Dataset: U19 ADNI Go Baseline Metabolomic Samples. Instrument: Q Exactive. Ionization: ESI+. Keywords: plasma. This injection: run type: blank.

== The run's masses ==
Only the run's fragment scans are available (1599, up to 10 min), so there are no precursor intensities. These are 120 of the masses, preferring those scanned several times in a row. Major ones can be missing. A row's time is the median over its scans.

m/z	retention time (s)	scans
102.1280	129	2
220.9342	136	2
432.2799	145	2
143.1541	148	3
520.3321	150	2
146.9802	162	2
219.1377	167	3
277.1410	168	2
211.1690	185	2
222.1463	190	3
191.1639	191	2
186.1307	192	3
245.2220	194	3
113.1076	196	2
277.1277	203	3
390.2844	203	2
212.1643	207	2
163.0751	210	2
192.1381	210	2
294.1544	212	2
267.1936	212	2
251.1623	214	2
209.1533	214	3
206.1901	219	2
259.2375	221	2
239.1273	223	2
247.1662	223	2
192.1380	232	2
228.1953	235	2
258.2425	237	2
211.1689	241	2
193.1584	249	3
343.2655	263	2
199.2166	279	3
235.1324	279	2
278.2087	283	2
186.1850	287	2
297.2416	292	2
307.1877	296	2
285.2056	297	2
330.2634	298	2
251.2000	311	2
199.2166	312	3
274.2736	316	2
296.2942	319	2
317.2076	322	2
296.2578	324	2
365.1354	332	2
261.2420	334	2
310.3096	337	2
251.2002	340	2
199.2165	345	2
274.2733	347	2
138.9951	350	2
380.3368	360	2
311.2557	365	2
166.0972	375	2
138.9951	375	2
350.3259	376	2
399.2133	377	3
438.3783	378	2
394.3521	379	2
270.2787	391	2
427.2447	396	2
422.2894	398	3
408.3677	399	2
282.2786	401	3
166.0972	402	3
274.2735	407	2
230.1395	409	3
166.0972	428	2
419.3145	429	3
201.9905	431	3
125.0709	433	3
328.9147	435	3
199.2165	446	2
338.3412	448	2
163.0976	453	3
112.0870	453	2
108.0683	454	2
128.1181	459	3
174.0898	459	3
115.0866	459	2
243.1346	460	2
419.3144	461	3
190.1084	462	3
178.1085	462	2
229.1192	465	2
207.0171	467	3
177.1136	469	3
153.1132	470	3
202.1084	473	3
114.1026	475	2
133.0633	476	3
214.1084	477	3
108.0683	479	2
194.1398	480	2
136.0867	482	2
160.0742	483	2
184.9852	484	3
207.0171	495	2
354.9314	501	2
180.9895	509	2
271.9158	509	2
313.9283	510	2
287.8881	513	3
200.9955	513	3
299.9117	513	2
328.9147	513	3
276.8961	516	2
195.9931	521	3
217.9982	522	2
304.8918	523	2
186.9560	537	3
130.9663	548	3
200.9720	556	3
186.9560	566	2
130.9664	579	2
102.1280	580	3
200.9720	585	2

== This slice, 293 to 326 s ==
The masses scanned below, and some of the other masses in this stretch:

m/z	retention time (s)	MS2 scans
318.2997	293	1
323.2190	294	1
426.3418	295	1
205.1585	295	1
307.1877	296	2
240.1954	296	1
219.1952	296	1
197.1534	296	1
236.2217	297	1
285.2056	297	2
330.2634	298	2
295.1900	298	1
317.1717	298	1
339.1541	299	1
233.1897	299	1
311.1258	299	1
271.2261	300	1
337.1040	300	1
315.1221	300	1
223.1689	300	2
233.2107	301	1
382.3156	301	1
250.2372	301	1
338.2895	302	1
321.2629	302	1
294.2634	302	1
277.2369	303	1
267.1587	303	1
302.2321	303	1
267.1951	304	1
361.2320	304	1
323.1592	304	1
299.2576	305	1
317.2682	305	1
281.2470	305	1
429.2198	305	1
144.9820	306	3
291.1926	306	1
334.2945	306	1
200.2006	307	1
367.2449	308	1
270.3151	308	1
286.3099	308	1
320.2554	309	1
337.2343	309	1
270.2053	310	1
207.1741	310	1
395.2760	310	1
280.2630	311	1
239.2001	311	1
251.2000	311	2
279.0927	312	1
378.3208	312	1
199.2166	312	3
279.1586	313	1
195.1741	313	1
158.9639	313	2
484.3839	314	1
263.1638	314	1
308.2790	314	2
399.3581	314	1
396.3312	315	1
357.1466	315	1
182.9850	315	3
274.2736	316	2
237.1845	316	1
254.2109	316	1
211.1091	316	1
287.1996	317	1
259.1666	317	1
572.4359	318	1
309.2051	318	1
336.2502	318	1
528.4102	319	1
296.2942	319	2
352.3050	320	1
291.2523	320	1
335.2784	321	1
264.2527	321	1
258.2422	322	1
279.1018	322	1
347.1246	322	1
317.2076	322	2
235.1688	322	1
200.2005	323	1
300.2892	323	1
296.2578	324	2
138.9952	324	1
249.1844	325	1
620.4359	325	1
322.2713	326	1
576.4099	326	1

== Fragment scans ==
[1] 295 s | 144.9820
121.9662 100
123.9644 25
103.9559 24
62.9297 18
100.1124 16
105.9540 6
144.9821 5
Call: Likely inorganic or metal-containing ion. (p = 0.80)

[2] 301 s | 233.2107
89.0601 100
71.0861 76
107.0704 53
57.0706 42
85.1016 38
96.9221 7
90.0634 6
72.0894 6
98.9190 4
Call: Tentatively 2-(2-nonoxyethoxy)ethanol, CCCCCCCCCOCCOCCO (C13H28O3, [M+H]+). (p = 0.58). Class: Organooxygen compounds.
Annotated peaks: 107.0704: C4H11O3+ | 85.1016: C6H13+ | 71.0861: C5H11+ | 57.0706: C4H9+
Ranked candidates for C13H28O3 [M+H]+: 2-(2-nonoxyethoxy)ethanol, CCCCCCCCCOCCOCCO 0.58 | 2-[2-(7-methyloctoxy)ethoxy]ethanol, CC(C)CCCCCCOCCOCCO 0.04 | not listed 0.38

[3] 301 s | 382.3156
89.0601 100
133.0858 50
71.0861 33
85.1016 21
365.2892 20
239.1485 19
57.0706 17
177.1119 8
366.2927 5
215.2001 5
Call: Tentatively 3,6,9,12,15-Pentaoxatetracosan-1-ol, CCCCCCCCCOCCOCCOCCOCCOCCO or a related isomer (C19H40O6, [M+NH4]+). (p = 0.51). Class: Organooxygen compounds.
Annotated peaks: 239.1485: C10H23O6+ | 177.1119: C8H17O4+ | 133.0858: C6H13O3+ | 89.0601: C4H9O2+ | 85.1016: C6H13+ | 71.0861: C5H11+ | 57.0706: C4H9+
Ranked candidates for C19H40O6 [M+NH4]+: 3,6,9,12,15-Pentaoxatetracosan-1-ol, CCCCCCCCCOCCOCCOCCOCCOCCO 0.37 | CCC(C)CCCCCOCCOCCOCCOCCOCCO 0.07 | CCCCCCC(C)COCCOCCOCCOCCOCCO 0.07 | CCCC(C)CCCCOCCOCCOCCOCCOCCO 0.05 | CCCCCC(C)CCOCCOCCOCCOCCOCCO 0.05 | not listed 0.39

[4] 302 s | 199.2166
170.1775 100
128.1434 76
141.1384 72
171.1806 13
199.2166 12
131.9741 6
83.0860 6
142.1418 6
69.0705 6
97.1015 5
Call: Best ion formula, uncertain: C12H27N2+. The call may need more than this one scan. (p = 0.70).
Annotated peaks: 199.2166: precursor | 141.1384: C8H17N2+ loss of C4H10 | 128.1434: C8H18N+ loss of C4H9N | 97.1015: C7H13+ | 83.0860: C6H11+ | 69.0705: C5H9+

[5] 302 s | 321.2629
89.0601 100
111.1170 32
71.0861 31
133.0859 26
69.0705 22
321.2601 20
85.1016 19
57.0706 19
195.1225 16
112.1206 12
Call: Best ion formula, uncertain: C17H37O5+. (p = 0.51).
Annotated peaks: 195.1225: C8H19O5+ | 111.1170: C8H15+ | 85.1016: C6H13+ | 71.0861: C5H11+ | 69.0705: C5H9+ | 57.0706: C4H9+
Ranked candidates for C17H36O5 [M+H]+: 2-[2-[2-(2-nonoxyethoxy)ethoxy]ethoxy]ethanol, CCCCCCCCCOCCOCCOCCOCCO 0.09 | 2-[2-[2-[2-(7-methyloctoxy)ethoxy]ethoxy]ethoxy]ethanol, CC(C)CCCCCCOCCOCCOCCOCCO 0.04 | 2-[2-[2-[2-(6-methyloctoxy)ethoxy]ethoxy]ethoxy]ethanol, CCC(C)CCCCCOCCOCCOCCOCCO 0.03 | not listed 0.84

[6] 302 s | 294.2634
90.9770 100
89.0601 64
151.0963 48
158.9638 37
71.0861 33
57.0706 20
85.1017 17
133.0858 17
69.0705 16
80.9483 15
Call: Ion C15H36NO4+, likely [M+NH4]+ of C15H32O4; structure open. (p = 0.94). Class: Organooxygen compounds.
Annotated peaks: 151.0963: C6H15O4+ | 85.1017: C6H13+ | 71.0861: C5H11+ | 69.0705: C5H9+ | 57.0706: C4H9+
Ranked candidates for C15H32O4 [M+NH4]+: 2-[2-(2-nonoxyethoxy)ethoxy]ethanol, CCCCCCCCCOCCOCCOCCO 0.49 | 2-[2-[2-(7-methyloctoxy)ethoxy]ethoxy]ethanol, CC(C)CCCCCCOCCOCCOCCO 0.04 | 2-[2-[2-(6-methyloctoxy)ethoxy]ethoxy]ethanol, CCC(C)CCCCCOCCOCCOCCO 0.04 | not listed 0.43

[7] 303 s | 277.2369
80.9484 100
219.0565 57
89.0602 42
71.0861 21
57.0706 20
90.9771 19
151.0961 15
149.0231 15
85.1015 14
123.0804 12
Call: Comes out with scan 6, and the two masses fit one molecule, C15H32O4, as [M+NH4]+ there and [M+H]+ here. So this ion is probably C15H33O4+.

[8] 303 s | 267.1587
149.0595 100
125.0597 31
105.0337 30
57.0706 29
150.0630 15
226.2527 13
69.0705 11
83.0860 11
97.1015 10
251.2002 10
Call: Best ion formula, uncertain: C15H23O4+. The call may need more than this one scan. (p = 0.80).
Annotated peaks: 149.0595: C9H9O2+ | 125.0597: C7H9O2+ | 105.0337: C7H5O+ | 97.1015: C7H13+ | 83.0860: C6H11+ | 69.0705: C5H9+ | 57.0706: C4H9+

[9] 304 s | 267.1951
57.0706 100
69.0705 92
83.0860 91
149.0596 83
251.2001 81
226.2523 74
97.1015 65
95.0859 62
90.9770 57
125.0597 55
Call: Ion formula C16H27O3+; adduct and structure open. (p = 0.99).
Annotated peaks: 125.0597: C7H9O2+ | 97.1015: C7H13+ | 95.0859: C7H11+ | 83.0860: C6H11+ | 69.0705: C5H9+ | 57.0706: C4H9+

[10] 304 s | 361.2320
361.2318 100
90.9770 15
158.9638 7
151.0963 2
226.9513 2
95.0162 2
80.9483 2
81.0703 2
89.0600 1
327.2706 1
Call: By mass alone: 89.0600 C4H9O2+, 81.0703 C6H9+. Formula: undetermined. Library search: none.

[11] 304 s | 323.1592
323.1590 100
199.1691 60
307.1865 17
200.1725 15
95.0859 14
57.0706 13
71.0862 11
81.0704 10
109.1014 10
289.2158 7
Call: By mass alone: 109.1014 C8H13+, 95.0859 C7H11+, 81.0704 C6H9+. Ranked ion formulas (unconfirmed): C16H23N2O5+ 0.27. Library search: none.

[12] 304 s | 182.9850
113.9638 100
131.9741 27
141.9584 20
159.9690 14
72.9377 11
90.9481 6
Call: Likely inorganic or metal-containing ion. (p = 0.80)

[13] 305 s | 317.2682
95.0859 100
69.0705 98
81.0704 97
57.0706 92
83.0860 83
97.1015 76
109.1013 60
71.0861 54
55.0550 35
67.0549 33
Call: Level 3: C18H36O4 | [M+H]+ | 9,10-Dihydroxystearic acid or isomer | CCCCCCCCC(O)C(O)CCCCCCCC(=O)O Lipid shorthand: FA 18:0;O2. Chain, branch and double-bond positions are not determined. Belongs to Lipids and lipid-like molecules > Fatty Acyls.
Annotated peaks: 109.1013: C8H13+ | 97.1015: C7H13+ | 95.0859: C7H11+ | 83.0860: C6H11+ | 81.0704: C6H9+ | 71.0861: C5H11+ | 69.0705: C5H9+ | 67.0549: C5H7+ | 57.0706: C4H9+ | 55.0550: C4H7+

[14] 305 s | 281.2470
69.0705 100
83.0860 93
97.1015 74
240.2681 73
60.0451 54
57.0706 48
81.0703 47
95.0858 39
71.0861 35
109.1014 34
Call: Comes out with scan 13, and the two masses fit one molecule, C18H36O4, as [M+H]+ there and [M+H-2H2O]+ here. So this ion is probably C18H33O2+.
Annotated peaks: 109.1014: C8H13+ | 97.1015: C7H13+ | 95.0858: C7H11+ | 83.0860: C6H11+ | 81.0703: C6H9+ | 71.0861: C5H11+ | 69.0705: C5H9+ | 57.0706: C4H9+

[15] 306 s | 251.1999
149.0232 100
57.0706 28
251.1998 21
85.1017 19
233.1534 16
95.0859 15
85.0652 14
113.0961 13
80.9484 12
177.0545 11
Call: Best ion formula, uncertain: C16H27O2+.

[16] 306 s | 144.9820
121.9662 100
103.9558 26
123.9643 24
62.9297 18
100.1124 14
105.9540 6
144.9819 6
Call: Likely inorganic or metal-containing ion. (p = 0.80)

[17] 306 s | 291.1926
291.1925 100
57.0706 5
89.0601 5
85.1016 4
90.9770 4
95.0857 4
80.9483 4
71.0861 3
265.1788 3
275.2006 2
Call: Best ion formula, uncertain: C16H28NaO3+. (p = 0.82).
Annotated peaks: 291.1925: precursor | 265.1788: C14H26NaO3+ loss of C2H2 | 95.0857: C7H11+ | 85.1016: C6H13+ | 71.0861: C5H11+ | 57.0706: C4H9+

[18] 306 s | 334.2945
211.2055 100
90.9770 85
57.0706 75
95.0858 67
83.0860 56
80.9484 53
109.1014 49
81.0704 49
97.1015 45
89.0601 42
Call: Elutes with scan 13, and the two masses fit one molecule, C18H36O4, as [M+H]+ there and [M+NH4]+ here. That would make the ion C18H40NO4+.
Annotated peaks: 109.1014: C8H13+ | 97.1015: C7H13+ | 95.0858: C7H11+ | 83.0860: C6H11+ | 81.0704: C6H9+ | 57.0706: C4H9+

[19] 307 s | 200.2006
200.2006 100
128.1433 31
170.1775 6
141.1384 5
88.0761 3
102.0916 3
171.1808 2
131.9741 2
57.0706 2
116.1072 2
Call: Ion C12H26NO+, likely [M+H]+ of C12H25NO; structure open. (p = 0.93).
Annotated peaks: 200.2006: precursor | 128.1433: C8H18N+ loss of C4H8O | 116.1072: C6H14NO+ loss of C6H12 | 102.0916: C5H12NO+ loss of C7H14 | 88.0761: C4H10NO+ | 57.0706: C4H9+

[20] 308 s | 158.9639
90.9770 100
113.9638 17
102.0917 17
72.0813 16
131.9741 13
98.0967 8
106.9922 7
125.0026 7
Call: Likely salt cluster ion. (p = 0.80)

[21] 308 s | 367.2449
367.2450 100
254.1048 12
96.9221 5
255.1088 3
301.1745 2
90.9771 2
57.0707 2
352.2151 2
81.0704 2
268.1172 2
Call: Best ion formula, uncertain: C19H36NaO5+. This ion alone may not settle the call.

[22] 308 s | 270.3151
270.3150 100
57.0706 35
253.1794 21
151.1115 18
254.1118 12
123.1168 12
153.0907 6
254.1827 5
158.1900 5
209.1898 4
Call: Ion formula C18H40N+; adduct and structure open.

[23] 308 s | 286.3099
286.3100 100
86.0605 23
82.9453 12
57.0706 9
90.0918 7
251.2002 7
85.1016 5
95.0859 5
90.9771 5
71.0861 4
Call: Ion formula C18H40NO+; adduct and structure open.

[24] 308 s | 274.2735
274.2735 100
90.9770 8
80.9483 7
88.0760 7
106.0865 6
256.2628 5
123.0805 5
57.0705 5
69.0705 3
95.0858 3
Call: Ion formula C16H36NO2+; adduct and structure open.

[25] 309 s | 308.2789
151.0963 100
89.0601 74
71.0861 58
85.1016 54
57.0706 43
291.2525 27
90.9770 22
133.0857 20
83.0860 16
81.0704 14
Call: Ion C16H38NO4+, likely [M+NH4]+ of C16H34O4; structure open. (p = 0.94). Class: Organooxygen compounds.
Annotated peaks: 291.2525: C16H35O4+ loss of NH3 | 151.0963: C6H15O4+ | 85.1016: C6H13+ | 83.0860: C6H11+ | 81.0704: C6H9+ | 71.0861: C5H11+ | 57.0706: C4H9+
Ranked candidates for C16H34O4 [M+NH4]+: 2-[2-(2-decoxyethoxy)ethoxy]ethanol, CCCCCCCCCCOCCOCCOCCO 0.49 | 2-[2-[2-(8-methylnonoxy)ethoxy]ethoxy]ethanol, CC(C)CCCCCCCOCCOCCOCCO 0.14 | 2-[2-[2-(3-methylnonoxy)ethoxy]ethoxy]ethanol, CCCCCCC(C)CCOCCOCCOCCO 0.06 | 2-[2-[2-(7-methylnonoxy)ethoxy]ethoxy]ethanol, CCC(C)CCCCCCOCCOCCOCCO 0.04 | not listed 0.27

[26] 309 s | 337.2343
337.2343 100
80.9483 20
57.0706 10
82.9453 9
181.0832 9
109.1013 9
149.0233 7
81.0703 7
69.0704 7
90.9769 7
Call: Ion C18H34NaO4+, likely [M+Na]+ of C18H34O4; structure open. This ion alone may not settle the call. (p = 0.78).
Annotated peaks: 337.2343: precursor | 181.0832: C8H14NaO3+ | 109.1013: C8H13+ | 81.0703: C6H9+ | 69.0704: C5H9+ | 57.0706: C4H9+

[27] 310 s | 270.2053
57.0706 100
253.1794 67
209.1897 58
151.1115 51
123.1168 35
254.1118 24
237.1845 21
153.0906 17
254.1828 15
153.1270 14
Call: Best ion formula, uncertain: C15H28NO3+. (p = 0.60).
Annotated peaks: 253.1794: C15H25O3+ loss of NH3 | 209.1897: C14H25O+ loss of CH3NO2 | 153.1270: C10H17O+ | 153.0906: C9H13O2+ | 151.1115: C10H15O+ | 123.1168: C9H15+ | 57.0706: C4H9+

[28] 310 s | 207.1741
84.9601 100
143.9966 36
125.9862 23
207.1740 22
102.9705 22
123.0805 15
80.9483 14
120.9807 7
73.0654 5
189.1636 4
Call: Best ion formula, uncertain: C14H23O+. The call may need more than this one scan. Much of the strong signal is not assigned to this ion.

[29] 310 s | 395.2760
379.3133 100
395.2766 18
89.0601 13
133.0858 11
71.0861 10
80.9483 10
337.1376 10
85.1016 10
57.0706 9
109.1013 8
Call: Best ion formula, uncertain: C21H40NaO5+. This ion alone may not settle the call. Much of the strong signal is not assigned to this ion.

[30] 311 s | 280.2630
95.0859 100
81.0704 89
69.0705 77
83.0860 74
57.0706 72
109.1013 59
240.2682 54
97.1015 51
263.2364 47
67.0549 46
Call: Ion formula C18H34NO+; adduct and structure open. (p = 1.00). Class: Fatty Acyls.
Annotated peaks: 109.1013: C8H13+ | 97.1015: C7H13+ | 95.0859: C7H11+ | 83.0860: C6H11+ | 81.0704: C6H9+ | 69.0705: C5H9+ | 67.0549: C5H7+ | 57.0706: C4H9+

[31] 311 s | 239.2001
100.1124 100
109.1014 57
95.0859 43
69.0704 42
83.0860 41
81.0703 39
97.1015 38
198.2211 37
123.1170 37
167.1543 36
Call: Ion formula C15H27O2+; adduct and structure open. (p = 1.00).
Annotated peaks: 123.1170: C9H15+ | 109.1014: C8H13+ | 97.1015: C7H13+ | 95.0859: C7H11+ | 83.0860: C6H11+ | 81.0703: C6H9+ | 69.0704: C5H9+

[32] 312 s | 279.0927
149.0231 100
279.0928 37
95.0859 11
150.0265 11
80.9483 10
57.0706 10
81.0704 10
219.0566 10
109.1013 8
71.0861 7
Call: Ion formula C18H16OP+; adduct and structure open. Much of the strong signal is not assigned to this ion.

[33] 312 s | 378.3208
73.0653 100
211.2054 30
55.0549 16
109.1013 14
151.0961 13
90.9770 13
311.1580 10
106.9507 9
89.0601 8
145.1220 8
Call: Ion C20H44NO5+, likely [M+NH4]+ of C20H40O5; structure open. (p = 0.87).
Annotated peaks: 151.0961: C6H15O4+ | 145.1220: C8H17O2+ | 109.1013: C8H13+ | 73.0653: C4H9O+ | 55.0549: C4H7+

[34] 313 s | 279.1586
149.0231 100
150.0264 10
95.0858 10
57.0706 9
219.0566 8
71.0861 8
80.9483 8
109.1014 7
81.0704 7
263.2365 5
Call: Ion C16H23O4+, likely [M+H]+ of C16H22O4; structure open. (p = 0.95). Class: Benzene and substituted derivatives.
Annotated peaks: 149.0231: C8H5O3+ | 109.1014: C8H13+ | 95.0858: C7H11+ | 81.0704: C6H9+ | 71.0861: C5H11+ | 57.0706: C4H9+

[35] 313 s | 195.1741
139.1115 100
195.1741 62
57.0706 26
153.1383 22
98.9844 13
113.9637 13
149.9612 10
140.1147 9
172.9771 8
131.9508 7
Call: Ion C13H23O+, likely [M+H]+ of C13H22O; structure open. (p = 0.90).
Annotated peaks: 195.1741: precursor | 139.1115: C9H15O+ loss of C4H8 | 57.0706: C4H9+

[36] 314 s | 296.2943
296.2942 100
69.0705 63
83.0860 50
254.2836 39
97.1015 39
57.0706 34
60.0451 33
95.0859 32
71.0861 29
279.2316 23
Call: Ion formula C19H38NO+; adduct and structure open. (p = 0.98).
Annotated peaks: 296.2942: precursor | 97.1015: C7H13+ | 95.0859: C7H11+ | 83.0860: C6H11+ | 71.0861: C5H11+ | 69.0705: C5H9+ | 60.0451: C2H6NO+ | 57.0706: C4H9+

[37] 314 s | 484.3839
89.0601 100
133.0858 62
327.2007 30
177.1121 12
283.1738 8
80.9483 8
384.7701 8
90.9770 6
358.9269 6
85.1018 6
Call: Ion C24H54NO8+, likely [M+NH4]+ of C24H50O8; structure open. (p = 0.79). Class: Organooxygen compounds.
Annotated peaks: 177.1121: C8H17O4+ | 133.0858: C6H13O3+ | 89.0601: C4H9O2+ | 85.1018: C6H13+
Ranked candidates for C24H50O8 [M+NH4]+: CCCCCCCCC(C)OCCOCCOCCOCCOCCOCCOCCO (in silico) 0.07 | CCCCCCCCCCOCCOCCOCCOCCOCCOCCOCCO 0.05 | CCCCCCC(CCC)OCCOCCOCCOCCOCCOCCOCCO 0.05 | CCCCCC(CCCC)OCCOCCOCCOCCOCCOCCOCCO 0.04 | CCCCCCCC(CC)OCCOCCOCCOCCOCCOCCOCCO (in silico) 0.03 | not listed 0.76

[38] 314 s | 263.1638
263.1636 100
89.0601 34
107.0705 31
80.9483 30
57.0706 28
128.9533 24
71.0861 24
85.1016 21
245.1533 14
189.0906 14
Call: Ion C16H23O3+, likely [M+H]+ of C16H22O3; structure open. (p = 0.72).
Annotated peaks: 263.1636: precursor | 245.1533: C16H21O2+ loss of H2O | 189.0906: C12H13O2+ loss of C4H10O | 107.0705: C4H11O3+ | 85.1016: C6H13+ | 71.0861: C5H11+ | 57.0706: C4H9+

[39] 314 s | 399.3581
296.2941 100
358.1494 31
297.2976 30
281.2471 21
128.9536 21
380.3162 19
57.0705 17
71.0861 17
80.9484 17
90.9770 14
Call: Ion C23H47N2O3+, likely [M+H]+ of C23H46N2O3; structure open.

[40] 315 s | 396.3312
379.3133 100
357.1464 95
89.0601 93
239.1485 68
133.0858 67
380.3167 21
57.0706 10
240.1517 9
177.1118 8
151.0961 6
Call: Ion C20H46NO6+, likely [M+NH4]+ of C20H42O6; structure open. (p = 0.93). Class: Organooxygen compounds.
Annotated peaks: 239.1485: C10H23O6+ | 177.1118: C8H17O4+ | 151.0961: C6H15O4+ | 133.0858: C6H13O3+ | 89.0601: C4H9O2+ | 57.0706: C4H9+
Ranked candidates for C20H42O6 [M+NH4]+: 2-[2-[2-[2-(2-decoxyethoxy)ethoxy]ethoxy]ethoxy]ethanol, CCCCCCCCCCOCCOCCOCCOCCOCCO 0.45 | CCCCCCC(C)CCOCCOCCOCCOCCOCCO 0.07 | CCC(C)CCCCCCOCCOCCOCCOCCOCCO 0.06 | CC(C)CCCC(C)CCOCCOCCOCCOCCOCCO 0.05 | CC(C)CCCCCCCOCCOCCOCCOCCOCCO 0.03 | not listed 0.34

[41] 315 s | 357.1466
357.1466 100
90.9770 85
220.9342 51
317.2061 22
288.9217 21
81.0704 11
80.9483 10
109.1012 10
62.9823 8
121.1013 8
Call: By mass alone: 121.1013 C9H13+, 109.1012 C8H13+, 81.0704 C6H9+. Formula: undetermined. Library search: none.

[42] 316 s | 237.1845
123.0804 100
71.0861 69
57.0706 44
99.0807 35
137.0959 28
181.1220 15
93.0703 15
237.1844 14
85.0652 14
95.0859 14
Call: Ion formula C15H25O2+; adduct and structure open. (p = 1.00).
Annotated peaks: 237.1844: precursor | 181.1220: C11H17O2+ loss of C4H8 | 137.0959: C9H13O+ | 123.0804: C8H11O+ | 99.0807: C6H11O+ | 95.0859: C7H11+ | 93.0703: C7H9+ | 85.0652: C5H9O+ | 71.0861: C5H11+ | 57.0706: C4H9+

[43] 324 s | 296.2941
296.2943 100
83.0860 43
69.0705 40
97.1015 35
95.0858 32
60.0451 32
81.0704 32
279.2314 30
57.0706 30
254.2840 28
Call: Ion formula C19H38NO+; adduct and structure open. (p = 0.99).
Annotated peaks: 296.2943: precursor | 254.2840: C17H36N+ loss of C2H2O | 97.1015: C7H13+ | 95.0858: C7H11+ | 83.0860: C6H11+ | 81.0704: C6H9+ | 69.0705: C5H9+ | 60.0451: C2H6NO+ | 57.0706: C4H9+

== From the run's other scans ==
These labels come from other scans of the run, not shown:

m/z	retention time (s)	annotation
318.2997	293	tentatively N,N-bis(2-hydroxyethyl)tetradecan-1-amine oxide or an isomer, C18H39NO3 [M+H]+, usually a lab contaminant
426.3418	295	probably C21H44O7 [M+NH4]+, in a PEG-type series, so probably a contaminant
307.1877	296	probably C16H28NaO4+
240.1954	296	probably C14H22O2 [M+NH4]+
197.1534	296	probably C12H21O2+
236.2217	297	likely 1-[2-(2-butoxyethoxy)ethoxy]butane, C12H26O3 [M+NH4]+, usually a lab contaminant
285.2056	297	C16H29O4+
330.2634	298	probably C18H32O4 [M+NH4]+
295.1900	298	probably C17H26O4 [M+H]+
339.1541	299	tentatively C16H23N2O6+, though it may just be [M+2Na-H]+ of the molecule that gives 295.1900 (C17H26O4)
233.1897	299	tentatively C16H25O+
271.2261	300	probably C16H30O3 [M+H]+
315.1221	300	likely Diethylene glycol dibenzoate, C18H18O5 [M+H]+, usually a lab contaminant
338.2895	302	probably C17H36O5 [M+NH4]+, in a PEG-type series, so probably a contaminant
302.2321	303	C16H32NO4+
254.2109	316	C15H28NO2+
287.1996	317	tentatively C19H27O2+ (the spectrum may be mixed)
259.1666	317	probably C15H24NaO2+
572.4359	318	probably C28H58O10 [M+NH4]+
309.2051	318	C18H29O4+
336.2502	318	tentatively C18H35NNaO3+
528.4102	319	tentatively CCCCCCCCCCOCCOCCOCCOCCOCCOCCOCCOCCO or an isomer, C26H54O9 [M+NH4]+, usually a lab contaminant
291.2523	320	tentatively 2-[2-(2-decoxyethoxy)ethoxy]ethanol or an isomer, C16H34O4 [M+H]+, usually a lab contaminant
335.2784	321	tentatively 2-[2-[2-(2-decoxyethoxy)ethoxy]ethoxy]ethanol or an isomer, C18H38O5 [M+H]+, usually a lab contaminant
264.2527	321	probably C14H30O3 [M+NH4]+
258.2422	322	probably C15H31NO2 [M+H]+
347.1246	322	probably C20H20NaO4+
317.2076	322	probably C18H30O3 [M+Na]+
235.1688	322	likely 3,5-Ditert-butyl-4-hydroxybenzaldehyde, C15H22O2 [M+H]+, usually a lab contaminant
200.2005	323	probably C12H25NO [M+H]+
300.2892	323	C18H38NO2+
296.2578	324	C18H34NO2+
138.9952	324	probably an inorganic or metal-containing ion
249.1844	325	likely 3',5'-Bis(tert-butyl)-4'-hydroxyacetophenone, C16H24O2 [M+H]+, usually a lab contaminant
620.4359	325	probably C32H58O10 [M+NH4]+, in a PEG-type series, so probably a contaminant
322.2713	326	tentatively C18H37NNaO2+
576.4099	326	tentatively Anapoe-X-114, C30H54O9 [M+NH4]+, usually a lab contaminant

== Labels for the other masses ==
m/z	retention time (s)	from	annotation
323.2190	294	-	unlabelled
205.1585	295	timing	probably [M+H-H2O]+ of the molecule that gives 240.1954 (C14H22O2)
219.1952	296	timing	probably [M+H]+ of the molecule that gives 236.2217 (likely 1-[2-(2-butoxyethoxy)ethoxy]butane), usually a lab contaminant
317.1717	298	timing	probably [M+Na]+ of the molecule that gives 295.1900 (C17H26O4)
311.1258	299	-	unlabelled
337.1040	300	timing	probably [M+Na]+ of the molecule that gives 315.1221 (likely Diethylene glycol dibenzoate), usually a lab contaminant
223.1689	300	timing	probably [M+H]+ of the molecule that gives 240.1954 (C14H22O2)
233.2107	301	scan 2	tentatively 2-(2-nonoxyethoxy)ethanol, C13H28O3 [M+H]+, usually a lab contaminant
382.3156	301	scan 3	tentatively 3,6,9,12,15-Pentaoxatetracosan-1-ol or an isomer, C19H40O6 [M+NH4]+, usually a lab contaminant
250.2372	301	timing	probably [M+NH4]+ of the molecule that gives 233.2107 (tentatively 2-(2-nonoxyethoxy)ethanol), usually a lab contaminant
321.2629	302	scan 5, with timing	probably [M+H]+ of the molecule that gives 338.2895 (C17H36O5), in a PEG-type series, so probably a contaminant
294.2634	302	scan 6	probably C15H32O4 [M+NH4]+, in a PEG-type series, so probably a contaminant
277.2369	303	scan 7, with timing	probably [M+H]+ of the molecule that gives 294.2634 (C15H32O4), in a PEG-type series, so probably a contaminant
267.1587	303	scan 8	tentatively C15H23O4+
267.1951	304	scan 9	C16H27O3+
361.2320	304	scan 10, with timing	probably [M+2Na-H]+ of the molecule that gives 317.2682 (tentatively 9,10-Dihydroxystearic acid or an isomer)
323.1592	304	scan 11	unlabelled
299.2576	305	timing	probably [M+H-H2O]+ of the molecule that gives 317.2682 (tentatively 9,10-Dihydroxystearic acid or an isomer)
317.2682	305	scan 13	tentatively 9,10-Dihydroxystearic acid or an isomer, C18H36O4 [M+H]+
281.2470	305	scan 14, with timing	probably [M+H-2H2O]+ of the molecule that gives 317.2682 (tentatively 9,10-Dihydroxystearic acid or an isomer)
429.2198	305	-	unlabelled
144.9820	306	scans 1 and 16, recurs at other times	probably an inorganic or metal-containing ion (perhaps background, or a peak's tail)
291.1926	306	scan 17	tentatively C16H28NaO3+
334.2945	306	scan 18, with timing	probably [M+NH4]+ of the molecule that gives 317.2682 (tentatively 9,10-Dihydroxystearic acid or an isomer)
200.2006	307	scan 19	probably C12H25NO [M+H]+, in a PEG-type series, so probably a contaminant
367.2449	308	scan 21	tentatively C19H36NaO5+
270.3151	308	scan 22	probably C18H40N+
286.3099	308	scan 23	probably C18H40NO+
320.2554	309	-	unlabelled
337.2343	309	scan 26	probably C18H34O4 [M+Na]+
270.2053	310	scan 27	tentatively C15H28NO3+
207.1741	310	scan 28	tentatively C14H23O+ (the spectrum may be mixed)
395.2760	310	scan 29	tentatively C21H40NaO5+ (the spectrum may be mixed)
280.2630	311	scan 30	C18H34NO+
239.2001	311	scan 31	C15H27O2+
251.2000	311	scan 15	tentatively C16H27O2+
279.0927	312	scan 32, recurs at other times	probably C18H16OP+ (the spectrum may be mixed) (perhaps background, or a peak's tail)
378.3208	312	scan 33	probably C20H40O5 [M+NH4]+
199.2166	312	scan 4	tentatively C12H27N2+
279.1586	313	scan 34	probably C16H22O4 [M+H]+
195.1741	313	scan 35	probably C13H22O [M+H]+
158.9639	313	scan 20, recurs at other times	probably a salt cluster ion (perhaps background, or a peak's tail)
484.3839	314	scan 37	probably C24H50O8 [M+NH4]+
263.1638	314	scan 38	probably C16H22O3 [M+H]+
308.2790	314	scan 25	probably C16H34O4 [M+NH4]+
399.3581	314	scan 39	probably C23H46N2O3 [M+H]+
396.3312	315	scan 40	probably C20H42O6 [M+NH4]+
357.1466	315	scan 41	unlabelled
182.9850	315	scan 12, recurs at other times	probably an inorganic or metal-containing ion (perhaps background, or a peak's tail)
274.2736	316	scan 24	probably C16H36NO2+
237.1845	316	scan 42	C15H25O2+
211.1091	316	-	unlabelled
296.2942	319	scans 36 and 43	C19H38NO+
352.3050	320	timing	probably [M+NH4]+ of the molecule that gives 335.2784 (C18H38O5), usually a lab contaminant
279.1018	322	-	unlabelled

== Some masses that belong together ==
- At 296 s, 3 masses probably come from one molecule, C14H22O2: 240.1954 [M+NH4]+, 223.1689 [M+H]+ and 205.1585 [M+H-H2O]+.
- At 297 s, 2 masses probably come from one molecule, likely 1-[2-(2-butoxyethoxy)ethoxy]butane (C12H26O3), usually a lab contaminant: 236.2217 [M+NH4]+ and 219.1952 [M+H]+.
- At 298 s, 2 masses probably come from one molecule, C17H26O4: 295.1900 [M+H]+ and 317.1717 [M+Na]+.
- At 300 s, 2 masses probably come from one molecule, likely Diethylene glycol dibenzoate (C18H18O5), usually a lab contaminant: 315.1221 [M+H]+ and 337.1040 [M+Na]+.
- At 301 s, 2 masses probably come from one molecule, tentatively 2-(2-nonoxyethoxy)ethanol (C13H28O3), usually a lab contaminant: 233.2107 [M+H]+ and 250.2372 [M+NH4]+.
- At 302 s, 2 masses probably come from one molecule, C17H36O5, in a PEG-type series, so probably a contaminant: 338.2895 [M+NH4]+ and 321.2629 [M+H]+.
- At 302 s, 2 masses probably come from one molecule, C15H32O4, in a PEG-type series, so probably a contaminant: 294.2634 [M+NH4]+ and 277.2369 [M+H]+.
- At 305 s, 5 masses probably come from one molecule, tentatively 9,10-Dihydroxystearic acid or an isomer (C18H36O4): 317.2682 [M+H]+, 334.2945 [M+NH4]+, 299.2576 [M+H-H2O]+, 281.2470 [M+H-2H2O]+ and 361.2320 [M+2Na-H]+.
- At 321 s, 2 masses probably come from one molecule, tentatively 2-[2-[2-(2-decoxyethoxy)ethoxy]ethoxy]ethanol or an isomer (C18H38O5), usually a lab contaminant: 335.2784 [M+H]+ and 352.3050 [M+NH4]+.